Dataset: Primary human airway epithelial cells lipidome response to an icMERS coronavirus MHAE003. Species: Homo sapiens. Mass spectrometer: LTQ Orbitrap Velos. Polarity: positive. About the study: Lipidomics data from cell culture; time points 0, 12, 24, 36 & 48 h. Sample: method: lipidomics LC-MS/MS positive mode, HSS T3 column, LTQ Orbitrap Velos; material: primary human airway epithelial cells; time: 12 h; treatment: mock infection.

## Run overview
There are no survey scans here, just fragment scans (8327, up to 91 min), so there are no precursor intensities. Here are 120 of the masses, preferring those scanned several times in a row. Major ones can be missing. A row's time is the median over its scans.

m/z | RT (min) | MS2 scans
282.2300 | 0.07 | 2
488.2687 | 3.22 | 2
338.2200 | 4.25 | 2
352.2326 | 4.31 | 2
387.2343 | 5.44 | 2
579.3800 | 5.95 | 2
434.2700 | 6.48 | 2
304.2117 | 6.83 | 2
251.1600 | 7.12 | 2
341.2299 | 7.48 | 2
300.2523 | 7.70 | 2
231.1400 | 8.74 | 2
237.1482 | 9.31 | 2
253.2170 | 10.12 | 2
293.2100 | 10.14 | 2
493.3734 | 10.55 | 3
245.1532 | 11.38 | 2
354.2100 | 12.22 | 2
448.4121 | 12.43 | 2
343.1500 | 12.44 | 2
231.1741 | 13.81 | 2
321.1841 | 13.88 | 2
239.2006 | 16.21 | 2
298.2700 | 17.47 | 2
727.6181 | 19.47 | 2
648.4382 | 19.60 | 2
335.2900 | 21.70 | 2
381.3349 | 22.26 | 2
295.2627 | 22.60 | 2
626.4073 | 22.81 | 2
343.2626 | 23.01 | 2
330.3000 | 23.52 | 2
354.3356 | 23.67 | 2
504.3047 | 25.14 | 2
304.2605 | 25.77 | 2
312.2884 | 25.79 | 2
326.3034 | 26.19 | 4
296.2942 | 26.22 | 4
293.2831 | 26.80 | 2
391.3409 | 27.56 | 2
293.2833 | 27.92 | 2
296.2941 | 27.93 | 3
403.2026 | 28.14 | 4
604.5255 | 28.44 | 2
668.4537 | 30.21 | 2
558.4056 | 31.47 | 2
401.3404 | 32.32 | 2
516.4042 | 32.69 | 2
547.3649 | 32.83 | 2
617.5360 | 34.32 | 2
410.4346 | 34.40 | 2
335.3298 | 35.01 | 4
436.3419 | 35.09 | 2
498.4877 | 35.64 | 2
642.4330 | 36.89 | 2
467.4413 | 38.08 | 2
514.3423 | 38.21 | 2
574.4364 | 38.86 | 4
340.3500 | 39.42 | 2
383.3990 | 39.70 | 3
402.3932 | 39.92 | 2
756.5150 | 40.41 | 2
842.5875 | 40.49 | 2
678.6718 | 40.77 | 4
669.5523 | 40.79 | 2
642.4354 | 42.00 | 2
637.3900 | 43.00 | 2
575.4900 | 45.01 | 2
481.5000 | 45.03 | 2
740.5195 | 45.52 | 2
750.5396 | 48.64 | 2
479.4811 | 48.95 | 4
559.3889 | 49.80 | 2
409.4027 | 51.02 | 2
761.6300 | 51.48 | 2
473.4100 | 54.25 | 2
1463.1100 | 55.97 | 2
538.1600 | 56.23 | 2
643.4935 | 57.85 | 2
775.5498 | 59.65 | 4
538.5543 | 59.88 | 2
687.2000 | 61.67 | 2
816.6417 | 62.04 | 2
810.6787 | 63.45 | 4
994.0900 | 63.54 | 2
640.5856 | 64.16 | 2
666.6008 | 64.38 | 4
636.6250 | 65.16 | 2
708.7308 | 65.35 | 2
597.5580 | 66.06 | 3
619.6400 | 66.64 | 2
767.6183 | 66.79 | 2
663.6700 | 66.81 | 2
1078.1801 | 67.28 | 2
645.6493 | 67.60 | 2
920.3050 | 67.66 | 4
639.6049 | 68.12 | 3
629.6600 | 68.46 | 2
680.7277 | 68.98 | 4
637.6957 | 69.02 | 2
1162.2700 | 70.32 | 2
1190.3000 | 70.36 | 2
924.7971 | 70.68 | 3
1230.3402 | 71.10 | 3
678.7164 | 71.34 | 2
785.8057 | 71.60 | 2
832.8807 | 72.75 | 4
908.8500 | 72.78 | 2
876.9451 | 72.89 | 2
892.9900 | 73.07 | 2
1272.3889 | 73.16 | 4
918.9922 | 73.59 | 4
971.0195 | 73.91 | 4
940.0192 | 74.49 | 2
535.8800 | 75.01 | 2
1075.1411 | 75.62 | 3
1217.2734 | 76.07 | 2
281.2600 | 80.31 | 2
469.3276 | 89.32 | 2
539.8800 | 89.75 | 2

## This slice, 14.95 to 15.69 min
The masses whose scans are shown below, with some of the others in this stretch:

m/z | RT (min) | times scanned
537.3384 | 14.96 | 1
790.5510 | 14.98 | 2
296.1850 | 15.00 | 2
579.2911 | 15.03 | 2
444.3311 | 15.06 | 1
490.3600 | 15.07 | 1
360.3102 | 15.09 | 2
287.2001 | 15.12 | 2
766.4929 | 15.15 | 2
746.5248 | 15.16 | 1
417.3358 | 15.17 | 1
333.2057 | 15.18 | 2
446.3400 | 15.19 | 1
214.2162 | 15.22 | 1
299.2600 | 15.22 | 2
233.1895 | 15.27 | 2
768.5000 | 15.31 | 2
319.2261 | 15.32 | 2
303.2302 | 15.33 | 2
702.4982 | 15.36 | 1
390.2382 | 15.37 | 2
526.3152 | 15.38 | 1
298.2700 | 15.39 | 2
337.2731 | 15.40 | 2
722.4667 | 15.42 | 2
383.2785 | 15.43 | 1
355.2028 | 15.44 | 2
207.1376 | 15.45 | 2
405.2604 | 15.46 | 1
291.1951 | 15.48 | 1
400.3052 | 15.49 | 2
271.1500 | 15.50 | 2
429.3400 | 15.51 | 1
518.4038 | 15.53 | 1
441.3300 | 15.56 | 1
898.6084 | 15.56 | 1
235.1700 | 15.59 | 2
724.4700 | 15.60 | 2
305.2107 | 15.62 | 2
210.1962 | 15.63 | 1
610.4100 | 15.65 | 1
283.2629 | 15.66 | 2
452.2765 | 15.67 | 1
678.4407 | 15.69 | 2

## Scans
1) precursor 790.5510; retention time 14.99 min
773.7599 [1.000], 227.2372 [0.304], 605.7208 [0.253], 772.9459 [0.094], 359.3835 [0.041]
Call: The ion is C38H80NO15+. A better scan would help confirm this. Much of the strong signal is not assigned to this ion.

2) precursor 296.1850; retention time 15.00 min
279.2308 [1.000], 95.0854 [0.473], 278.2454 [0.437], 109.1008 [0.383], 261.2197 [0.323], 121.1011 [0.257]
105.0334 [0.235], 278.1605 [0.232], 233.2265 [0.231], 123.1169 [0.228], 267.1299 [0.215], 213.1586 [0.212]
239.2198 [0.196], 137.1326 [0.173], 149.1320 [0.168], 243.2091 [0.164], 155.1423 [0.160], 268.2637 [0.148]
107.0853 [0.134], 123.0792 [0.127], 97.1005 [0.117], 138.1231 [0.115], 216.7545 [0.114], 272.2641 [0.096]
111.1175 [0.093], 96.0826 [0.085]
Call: Best ion formula, uncertain: C16H26NO4+.

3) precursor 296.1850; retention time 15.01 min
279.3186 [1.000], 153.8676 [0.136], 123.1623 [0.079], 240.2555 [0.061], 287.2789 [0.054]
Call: Best ion formula, uncertain: C16H26NO4+. Much of the strong signal is not assigned to this ion.

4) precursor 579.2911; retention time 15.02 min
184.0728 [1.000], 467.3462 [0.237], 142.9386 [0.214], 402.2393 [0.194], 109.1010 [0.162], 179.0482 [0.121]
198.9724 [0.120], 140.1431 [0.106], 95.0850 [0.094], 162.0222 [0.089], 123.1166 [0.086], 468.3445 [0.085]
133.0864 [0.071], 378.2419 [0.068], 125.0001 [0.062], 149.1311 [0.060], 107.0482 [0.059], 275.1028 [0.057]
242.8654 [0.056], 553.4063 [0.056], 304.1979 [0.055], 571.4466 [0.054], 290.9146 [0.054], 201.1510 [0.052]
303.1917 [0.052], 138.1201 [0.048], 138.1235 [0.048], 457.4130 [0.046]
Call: By mass alone: 140.1431 C9H18N+, 133.0864 C6H13O3+, 123.1166 C9H15+, 109.1010 C8H13+, 95.0850 C7H11+. No confident formula. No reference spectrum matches.

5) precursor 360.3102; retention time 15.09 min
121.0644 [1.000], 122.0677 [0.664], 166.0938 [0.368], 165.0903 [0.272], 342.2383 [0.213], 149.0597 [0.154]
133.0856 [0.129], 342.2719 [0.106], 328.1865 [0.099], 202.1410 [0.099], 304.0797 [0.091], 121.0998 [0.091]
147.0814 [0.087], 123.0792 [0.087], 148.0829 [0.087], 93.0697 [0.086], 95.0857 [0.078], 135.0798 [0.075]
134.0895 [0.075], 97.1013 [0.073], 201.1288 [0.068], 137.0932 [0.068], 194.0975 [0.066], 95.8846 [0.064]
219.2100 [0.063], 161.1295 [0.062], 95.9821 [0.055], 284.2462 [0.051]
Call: By mass alone: 97.1013 C7H13+, 95.0857 C7H11+, 93.0697 C7H9+. No confident formula. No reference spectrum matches.

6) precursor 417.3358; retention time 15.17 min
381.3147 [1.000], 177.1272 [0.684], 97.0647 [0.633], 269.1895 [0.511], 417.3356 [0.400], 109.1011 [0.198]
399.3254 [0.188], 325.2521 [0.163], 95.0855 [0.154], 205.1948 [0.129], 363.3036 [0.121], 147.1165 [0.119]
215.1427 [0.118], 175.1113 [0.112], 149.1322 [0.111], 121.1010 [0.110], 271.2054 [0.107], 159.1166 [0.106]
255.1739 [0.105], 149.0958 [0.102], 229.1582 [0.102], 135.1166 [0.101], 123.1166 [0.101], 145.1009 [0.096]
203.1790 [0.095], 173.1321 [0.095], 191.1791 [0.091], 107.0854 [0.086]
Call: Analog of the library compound (CC(CCCC(C)C1CCC2C3C(O)C=C4CC(=O)CCC4(C)C3CCC12C)C(=O)O); mass difference -13.9793, +H2 -O. Likely C27H44O3, observed as [M+H]+. The link is tentative.
Peak assignments: 417.3356 C27H45O3+ (precursor); 399.3254 C27H43O2+ loss of H2O; 381.3147 C27H41O+ loss of 2 H2O; 363.3036 C27H39+ loss of 3 H2O; 271.2054 C19H27O+ loss of C8H18O2; 229.1582 C16H21O+ loss of C11H24O2; 215.1427 C15H19O+; 177.1272 C12H17O+; 175.1113 C12H15O+; 173.1321 C13H17+; 159.1166 C12H15+; 149.1322 C11H17+; 149.0958 C10H13O+; 147.1165 C11H15+; 145.1009 C11H13+; 135.1166 C10H15+; 109.1011 C8H13+; 107.0854 C8H11+; 97.0647 C6H9O+; 95.0855 C7H11+

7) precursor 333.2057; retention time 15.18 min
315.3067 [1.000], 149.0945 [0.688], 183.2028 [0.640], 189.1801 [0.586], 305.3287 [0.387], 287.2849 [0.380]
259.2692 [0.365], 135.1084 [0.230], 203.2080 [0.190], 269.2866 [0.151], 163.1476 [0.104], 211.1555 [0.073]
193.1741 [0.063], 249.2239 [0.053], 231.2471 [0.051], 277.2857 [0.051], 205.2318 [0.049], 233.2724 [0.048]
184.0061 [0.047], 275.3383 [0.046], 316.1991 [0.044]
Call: The ion is C20H29O4+. A better scan would help confirm this. Much of the strong signal is not assigned to this ion.

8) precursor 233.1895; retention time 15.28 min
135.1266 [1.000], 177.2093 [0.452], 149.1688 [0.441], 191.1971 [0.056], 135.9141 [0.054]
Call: The ion is C16H25O+. A better scan would help confirm this. Much of the strong signal is not assigned to this ion.

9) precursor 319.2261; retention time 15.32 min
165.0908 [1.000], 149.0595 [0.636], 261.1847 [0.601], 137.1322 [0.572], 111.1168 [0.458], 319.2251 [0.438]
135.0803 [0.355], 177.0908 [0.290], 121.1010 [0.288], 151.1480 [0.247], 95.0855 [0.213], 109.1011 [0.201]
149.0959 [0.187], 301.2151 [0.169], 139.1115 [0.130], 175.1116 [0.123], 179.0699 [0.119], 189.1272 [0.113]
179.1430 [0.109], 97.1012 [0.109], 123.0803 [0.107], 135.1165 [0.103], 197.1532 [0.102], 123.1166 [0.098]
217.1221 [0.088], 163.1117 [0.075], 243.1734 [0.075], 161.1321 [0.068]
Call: The ion is C20H31O3+. Estimated probability 0.99.
Peak assignments: 319.2251 C20H31O3+ (precursor); 301.2151 C20H29O2+ loss of H2O; 261.1847 C17H25O2+ loss of C3H6O; 243.1734 C17H23O+ loss of C3H8O2; 217.1221 C14H17O2+ loss of C6H14O; 197.1532 C12H21O2+ loss of C8H10O; 189.1272 C13H17O+ loss of C7H14O2; 179.1430 C12H19O+ loss of C8H12O2; 179.0699 C10H11O3+ loss of C10H20; 177.0908 C11H13O2+ loss of C9H18O; 175.1116 C12H15O+ loss of C8H16O2; 165.0908 C10H13O2+ loss of C10H18O; 163.1117 C11H15O+ loss of C9H16O2; 161.1321 C12H17+ loss of C8H14O3; 151.1480 C11H19+ loss of C9H12O3; 149.0959 C10H13O+ loss of C10H18O2; 149.0595 C9H9O2+ loss of C11H22O; 139.1115 C9H15O+ loss of C11H16O2; 137.1322 C10H17+ loss of C10H14O3; 135.1165 C10H15+ loss of C10H16O3; 135.0803 C9H11O+ loss of C11H20O2; 123.1166 C9H15+ loss of C11H16O3; 123.0803 C8H11O+ loss of C12H20O2; 121.1010 C9H13+ loss of C11H18O3; 111.1168 C8H15+; 109.1011 C8H13+; 97.1012 C7H13+; 95.0855 C7H11+

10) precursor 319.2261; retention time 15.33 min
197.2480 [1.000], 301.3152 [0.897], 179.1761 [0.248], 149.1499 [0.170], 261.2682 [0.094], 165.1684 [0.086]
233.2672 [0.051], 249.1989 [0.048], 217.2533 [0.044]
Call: The ion is C20H31O3+. A better scan would help confirm this. Much of the strong signal is not assigned to this ion.

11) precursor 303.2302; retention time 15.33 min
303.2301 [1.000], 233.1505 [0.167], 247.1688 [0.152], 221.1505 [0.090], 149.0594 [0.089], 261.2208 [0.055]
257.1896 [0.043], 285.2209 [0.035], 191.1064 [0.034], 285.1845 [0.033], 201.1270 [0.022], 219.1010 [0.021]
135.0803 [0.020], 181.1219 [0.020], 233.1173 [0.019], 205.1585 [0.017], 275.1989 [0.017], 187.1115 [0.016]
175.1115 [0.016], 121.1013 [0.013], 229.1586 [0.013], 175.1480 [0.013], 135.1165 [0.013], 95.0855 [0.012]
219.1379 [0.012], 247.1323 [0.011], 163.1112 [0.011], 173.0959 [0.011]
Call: C20H31O2+; most likely C20H30O2 as [M+H]+. No structure assigned. Estimated probability 0.77.
Peak assignments: 303.2301 C20H31O2+ (precursor); 285.2209 C20H29O+ loss of H2O; 275.1989 C18H27O2+ loss of C2H4; 261.2208 C18H29O+ loss of C2H2O; 257.1896 C18H25O+ loss of C2H6O; 247.1688 C16H23O2+ loss of C4H8; 229.1586 C16H21O+ loss of C4H10O; 219.1379 C14H19O2+ loss of C6H12; 205.1585 C14H21O+ loss of C6H10O; 201.1270 C14H17O+ loss of C6H14O; 191.1064 C12H15O2+ loss of C8H16; 187.1115 C13H15O+ loss of C7H16O; 181.1219 C11H17O2+ loss of C9H14; 175.1480 C13H19+ loss of C7H12O2; 175.1115 C12H15O+ loss of C8H16O; 173.0959 C12H13O+ loss of C8H18O; 163.1112 C11H15O+ loss of C9H16O; 149.0594 C9H9O2+ loss of C11H22; 135.1165 C10H15+ loss of C10H16O2; 135.0803 C9H11O+ loss of C11H20O; 121.1013 C9H13+ loss of C11H18O2; 95.0855 C7H11+

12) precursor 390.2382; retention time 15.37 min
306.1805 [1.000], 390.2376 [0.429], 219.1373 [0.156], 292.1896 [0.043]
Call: C21H32N3O4+; most likely C21H31N3O4 as [M+H]+. No structure assigned. Estimated probability 0.76.
Peak assignments: 390.2376 C21H32N3O4+ (precursor); 306.1805 C16H24N3O3+ loss of C5H8O; 292.1896 C17H26NO3+ loss of C4H6N2O; 219.1373 C14H19O2+ loss of C7H13N3O2

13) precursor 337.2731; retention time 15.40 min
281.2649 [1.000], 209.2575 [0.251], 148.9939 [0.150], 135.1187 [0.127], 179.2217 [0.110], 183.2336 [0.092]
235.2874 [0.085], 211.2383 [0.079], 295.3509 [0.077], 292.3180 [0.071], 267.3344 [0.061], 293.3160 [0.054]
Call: The ion is C21H37O3+. A better scan would help confirm this. Much of the strong signal is not assigned to this ion.

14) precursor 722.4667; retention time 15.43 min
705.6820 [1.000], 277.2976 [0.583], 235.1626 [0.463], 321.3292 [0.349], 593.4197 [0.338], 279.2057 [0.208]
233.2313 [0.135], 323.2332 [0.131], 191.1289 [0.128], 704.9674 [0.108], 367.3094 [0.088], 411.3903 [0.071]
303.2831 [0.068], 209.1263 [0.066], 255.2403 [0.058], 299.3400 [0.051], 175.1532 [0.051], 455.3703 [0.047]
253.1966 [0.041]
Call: The ion is C36H68NO13+. A better scan would help confirm this. Much of the strong signal is not assigned to this ion.

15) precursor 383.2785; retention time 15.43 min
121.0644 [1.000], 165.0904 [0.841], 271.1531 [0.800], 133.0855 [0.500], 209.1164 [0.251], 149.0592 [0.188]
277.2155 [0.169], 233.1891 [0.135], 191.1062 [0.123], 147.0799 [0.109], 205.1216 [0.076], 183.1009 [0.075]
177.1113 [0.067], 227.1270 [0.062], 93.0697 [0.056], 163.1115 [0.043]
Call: [M+H]+ of C22H38O5, probably Triton X-45(n=4), CC(C)(C)CC(C)(C)c1ccc(OCCOCCOCCOCCO)cc1. Estimated probability 0.75. Likely class: Benzene and substituted derivatives.
Peak assignments: 277.2155 C18H29O2+ from *CCOCCOc1ccc(C(C)(C)CC(C)(C)C)cc1; 271.1531 C14H23O5+ from *c1ccc(OCCOCCOCCOCCO)cc1; 233.1891 C16H25O+ from *CCOc1ccc(C(C)(C)CC(C)(C)C)cc1; 227.1270 C12H19O4+ loss of C10H20O; 209.1164 C12H17O3+ loss of C10H22O2; 205.1216 C13H17O2+; 191.1062 C12H15O2+; 183.1009 C10H15O3+; 165.0904 C10H13O2+; 163.1115 C11H15O+; 149.0592 C9H9O2+; 147.0799 C10H11O+; 121.0644 C8H9O+; 93.0697 C7H9+
Structure candidates for C22H38O5 [M+H]+, most likely first: Triton X-45(n=4), CC(C)(C)CC(C)(C)c1ccc(OCCOCCOCCOCCO)cc1, p=75%; something else, p=25%

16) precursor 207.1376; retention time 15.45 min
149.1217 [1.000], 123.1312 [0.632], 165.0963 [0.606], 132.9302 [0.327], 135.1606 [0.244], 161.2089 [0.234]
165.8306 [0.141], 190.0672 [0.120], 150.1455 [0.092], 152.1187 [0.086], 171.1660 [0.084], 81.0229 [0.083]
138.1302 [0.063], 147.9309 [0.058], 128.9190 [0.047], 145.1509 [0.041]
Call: The ion is C13H19O2+. A better scan would help confirm this. Much of the strong signal is not assigned to this ion.

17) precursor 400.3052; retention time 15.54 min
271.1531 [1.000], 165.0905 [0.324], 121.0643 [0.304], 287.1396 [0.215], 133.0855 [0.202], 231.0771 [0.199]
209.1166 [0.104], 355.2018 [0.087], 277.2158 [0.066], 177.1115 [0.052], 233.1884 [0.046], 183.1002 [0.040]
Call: Comes out with scan 15, and together they fit one molecule, C22H38O5, as [M+H]+ there and [M+NH4]+ here. [M+NH4]+ of C22H38O5, probably Triton X-45(n=4), CC(C)(C)CC(C)(C)c1ccc(OCCOCCOCCOCCO)cc1. Estimated probability 0.72.
Peak assignments: 271.1531 C14H23O5+ from *c1ccc(OCCOCCOCCOCCO)cc1; 209.1166 C12H17O3+; 183.1002 C10H15O3+; 165.0905 C10H13O2+; 121.0643 C8H9O+
Structure candidates for C22H38O5 [M+NH4]+, most likely first: Triton X-45(n=4), CC(C)(C)CC(C)(C)c1ccc(OCCOCCOCCOCCO)cc1, p=72%; CCCCCC(C)(C)c1ccc(OCCOCCOCCOCCO)cc1, p=4%; something else, p=24%

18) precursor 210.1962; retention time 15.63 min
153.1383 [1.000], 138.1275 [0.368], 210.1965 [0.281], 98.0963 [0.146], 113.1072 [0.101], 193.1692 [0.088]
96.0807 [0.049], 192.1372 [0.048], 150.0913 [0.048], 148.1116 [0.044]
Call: C12H24N3+; most likely C12H23N3 as [M+H]+. No structure assigned. Estimated probability 0.85.
Peak assignments: 210.1965 C12H24N3+ (precursor); 193.1692 C12H21N2+ loss of NH3; 153.1383 C9H17N2+ loss of C3H7N; 138.1275 C9H16N+ loss of C3H8N2; 113.1072 C6H13N2+ loss of C6H11N; 98.0963 C6H12N+ loss of C6H12N2; 96.0807 C6H10N+ loss of C6H14N2

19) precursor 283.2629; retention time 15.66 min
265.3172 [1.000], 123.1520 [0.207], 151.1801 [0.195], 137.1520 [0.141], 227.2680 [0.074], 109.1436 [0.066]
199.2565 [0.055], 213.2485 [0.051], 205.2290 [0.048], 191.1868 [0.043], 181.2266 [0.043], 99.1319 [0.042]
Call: The ion is C18H35O2+. A better scan would help confirm this. Much of the strong signal is not assigned to this ion.

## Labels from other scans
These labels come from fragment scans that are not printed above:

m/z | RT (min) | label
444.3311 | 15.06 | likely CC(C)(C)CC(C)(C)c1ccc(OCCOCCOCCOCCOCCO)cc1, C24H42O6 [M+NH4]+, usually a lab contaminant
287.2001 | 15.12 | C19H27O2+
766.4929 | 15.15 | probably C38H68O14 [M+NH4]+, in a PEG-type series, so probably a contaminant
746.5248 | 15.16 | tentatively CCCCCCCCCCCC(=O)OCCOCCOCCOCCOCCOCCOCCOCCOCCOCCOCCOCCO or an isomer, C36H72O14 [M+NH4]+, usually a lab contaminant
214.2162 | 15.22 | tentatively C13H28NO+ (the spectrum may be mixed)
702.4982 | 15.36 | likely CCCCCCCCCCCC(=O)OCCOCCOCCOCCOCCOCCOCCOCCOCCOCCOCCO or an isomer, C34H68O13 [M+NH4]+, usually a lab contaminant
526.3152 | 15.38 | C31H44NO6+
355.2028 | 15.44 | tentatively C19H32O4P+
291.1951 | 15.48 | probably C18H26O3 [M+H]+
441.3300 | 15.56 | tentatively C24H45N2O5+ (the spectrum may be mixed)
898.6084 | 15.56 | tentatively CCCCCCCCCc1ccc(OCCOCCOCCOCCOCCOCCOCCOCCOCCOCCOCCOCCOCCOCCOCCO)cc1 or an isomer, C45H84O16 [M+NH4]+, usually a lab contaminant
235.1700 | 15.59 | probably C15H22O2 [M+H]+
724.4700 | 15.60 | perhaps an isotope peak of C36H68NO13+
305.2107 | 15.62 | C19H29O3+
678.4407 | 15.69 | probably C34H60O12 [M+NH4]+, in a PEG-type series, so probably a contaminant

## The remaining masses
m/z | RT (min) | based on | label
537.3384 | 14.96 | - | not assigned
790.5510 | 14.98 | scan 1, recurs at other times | probably C38H80NO15+ (the spectrum may be mixed) (perhaps background, or a peak's tail)
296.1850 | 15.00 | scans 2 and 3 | tentatively C16H26NO4+
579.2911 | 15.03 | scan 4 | not assigned
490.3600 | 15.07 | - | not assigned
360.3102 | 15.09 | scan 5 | not assigned
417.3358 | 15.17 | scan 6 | probably C27H44O3 [M+H]+
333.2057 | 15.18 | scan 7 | probably C20H29O4+ (the spectrum may be mixed)
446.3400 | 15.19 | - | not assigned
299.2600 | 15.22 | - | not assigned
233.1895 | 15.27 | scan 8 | probably C16H25O+ (the spectrum may be mixed)
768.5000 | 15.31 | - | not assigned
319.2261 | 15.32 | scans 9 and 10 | C20H31O3+
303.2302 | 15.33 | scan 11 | probably C20H30O2 [M+H]+
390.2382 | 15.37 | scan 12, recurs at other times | probably C21H31N3O4 [M+H]+ (perhaps background, or a peak's tail)
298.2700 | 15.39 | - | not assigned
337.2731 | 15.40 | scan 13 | probably C21H37O3+ (the spectrum may be mixed)
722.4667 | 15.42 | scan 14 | probably C36H68NO13+ (the spectrum may be mixed), in a PEG-type series, so probably a contaminant
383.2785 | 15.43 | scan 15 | likely Triton X-45(n=4), C22H38O5 [M+H]+, usually a lab contaminant
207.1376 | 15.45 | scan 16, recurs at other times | probably C13H19O2+ (the spectrum may be mixed) (perhaps background, or a peak's tail)
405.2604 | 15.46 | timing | probably [M+Na]+ of the molecule that gives 383.2785 (likely Triton X-45(n=4)), usually a lab contaminant
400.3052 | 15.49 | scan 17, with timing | probably [M+NH4]+ of the molecule that gives 383.2785 (likely Triton X-45(n=4)), usually a lab contaminant
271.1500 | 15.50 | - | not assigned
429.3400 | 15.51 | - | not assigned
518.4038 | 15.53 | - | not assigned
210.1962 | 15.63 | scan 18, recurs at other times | probably C12H23N3 [M+H]+ (perhaps background, or a peak's tail)
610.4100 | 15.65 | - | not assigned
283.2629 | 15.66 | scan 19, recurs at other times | probably C18H35O2+ (the spectrum may be mixed) (perhaps background, or a peak's tail)
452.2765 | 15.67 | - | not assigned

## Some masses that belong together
- At 15.43 min, 3 masses probably come from one molecule, likely Triton X-45(n=4) (C22H38O5), usually a lab contaminant: 383.2785 [M+H]+, 405.2604 [M+Na]+ and 400.3052 [M+NH4]+.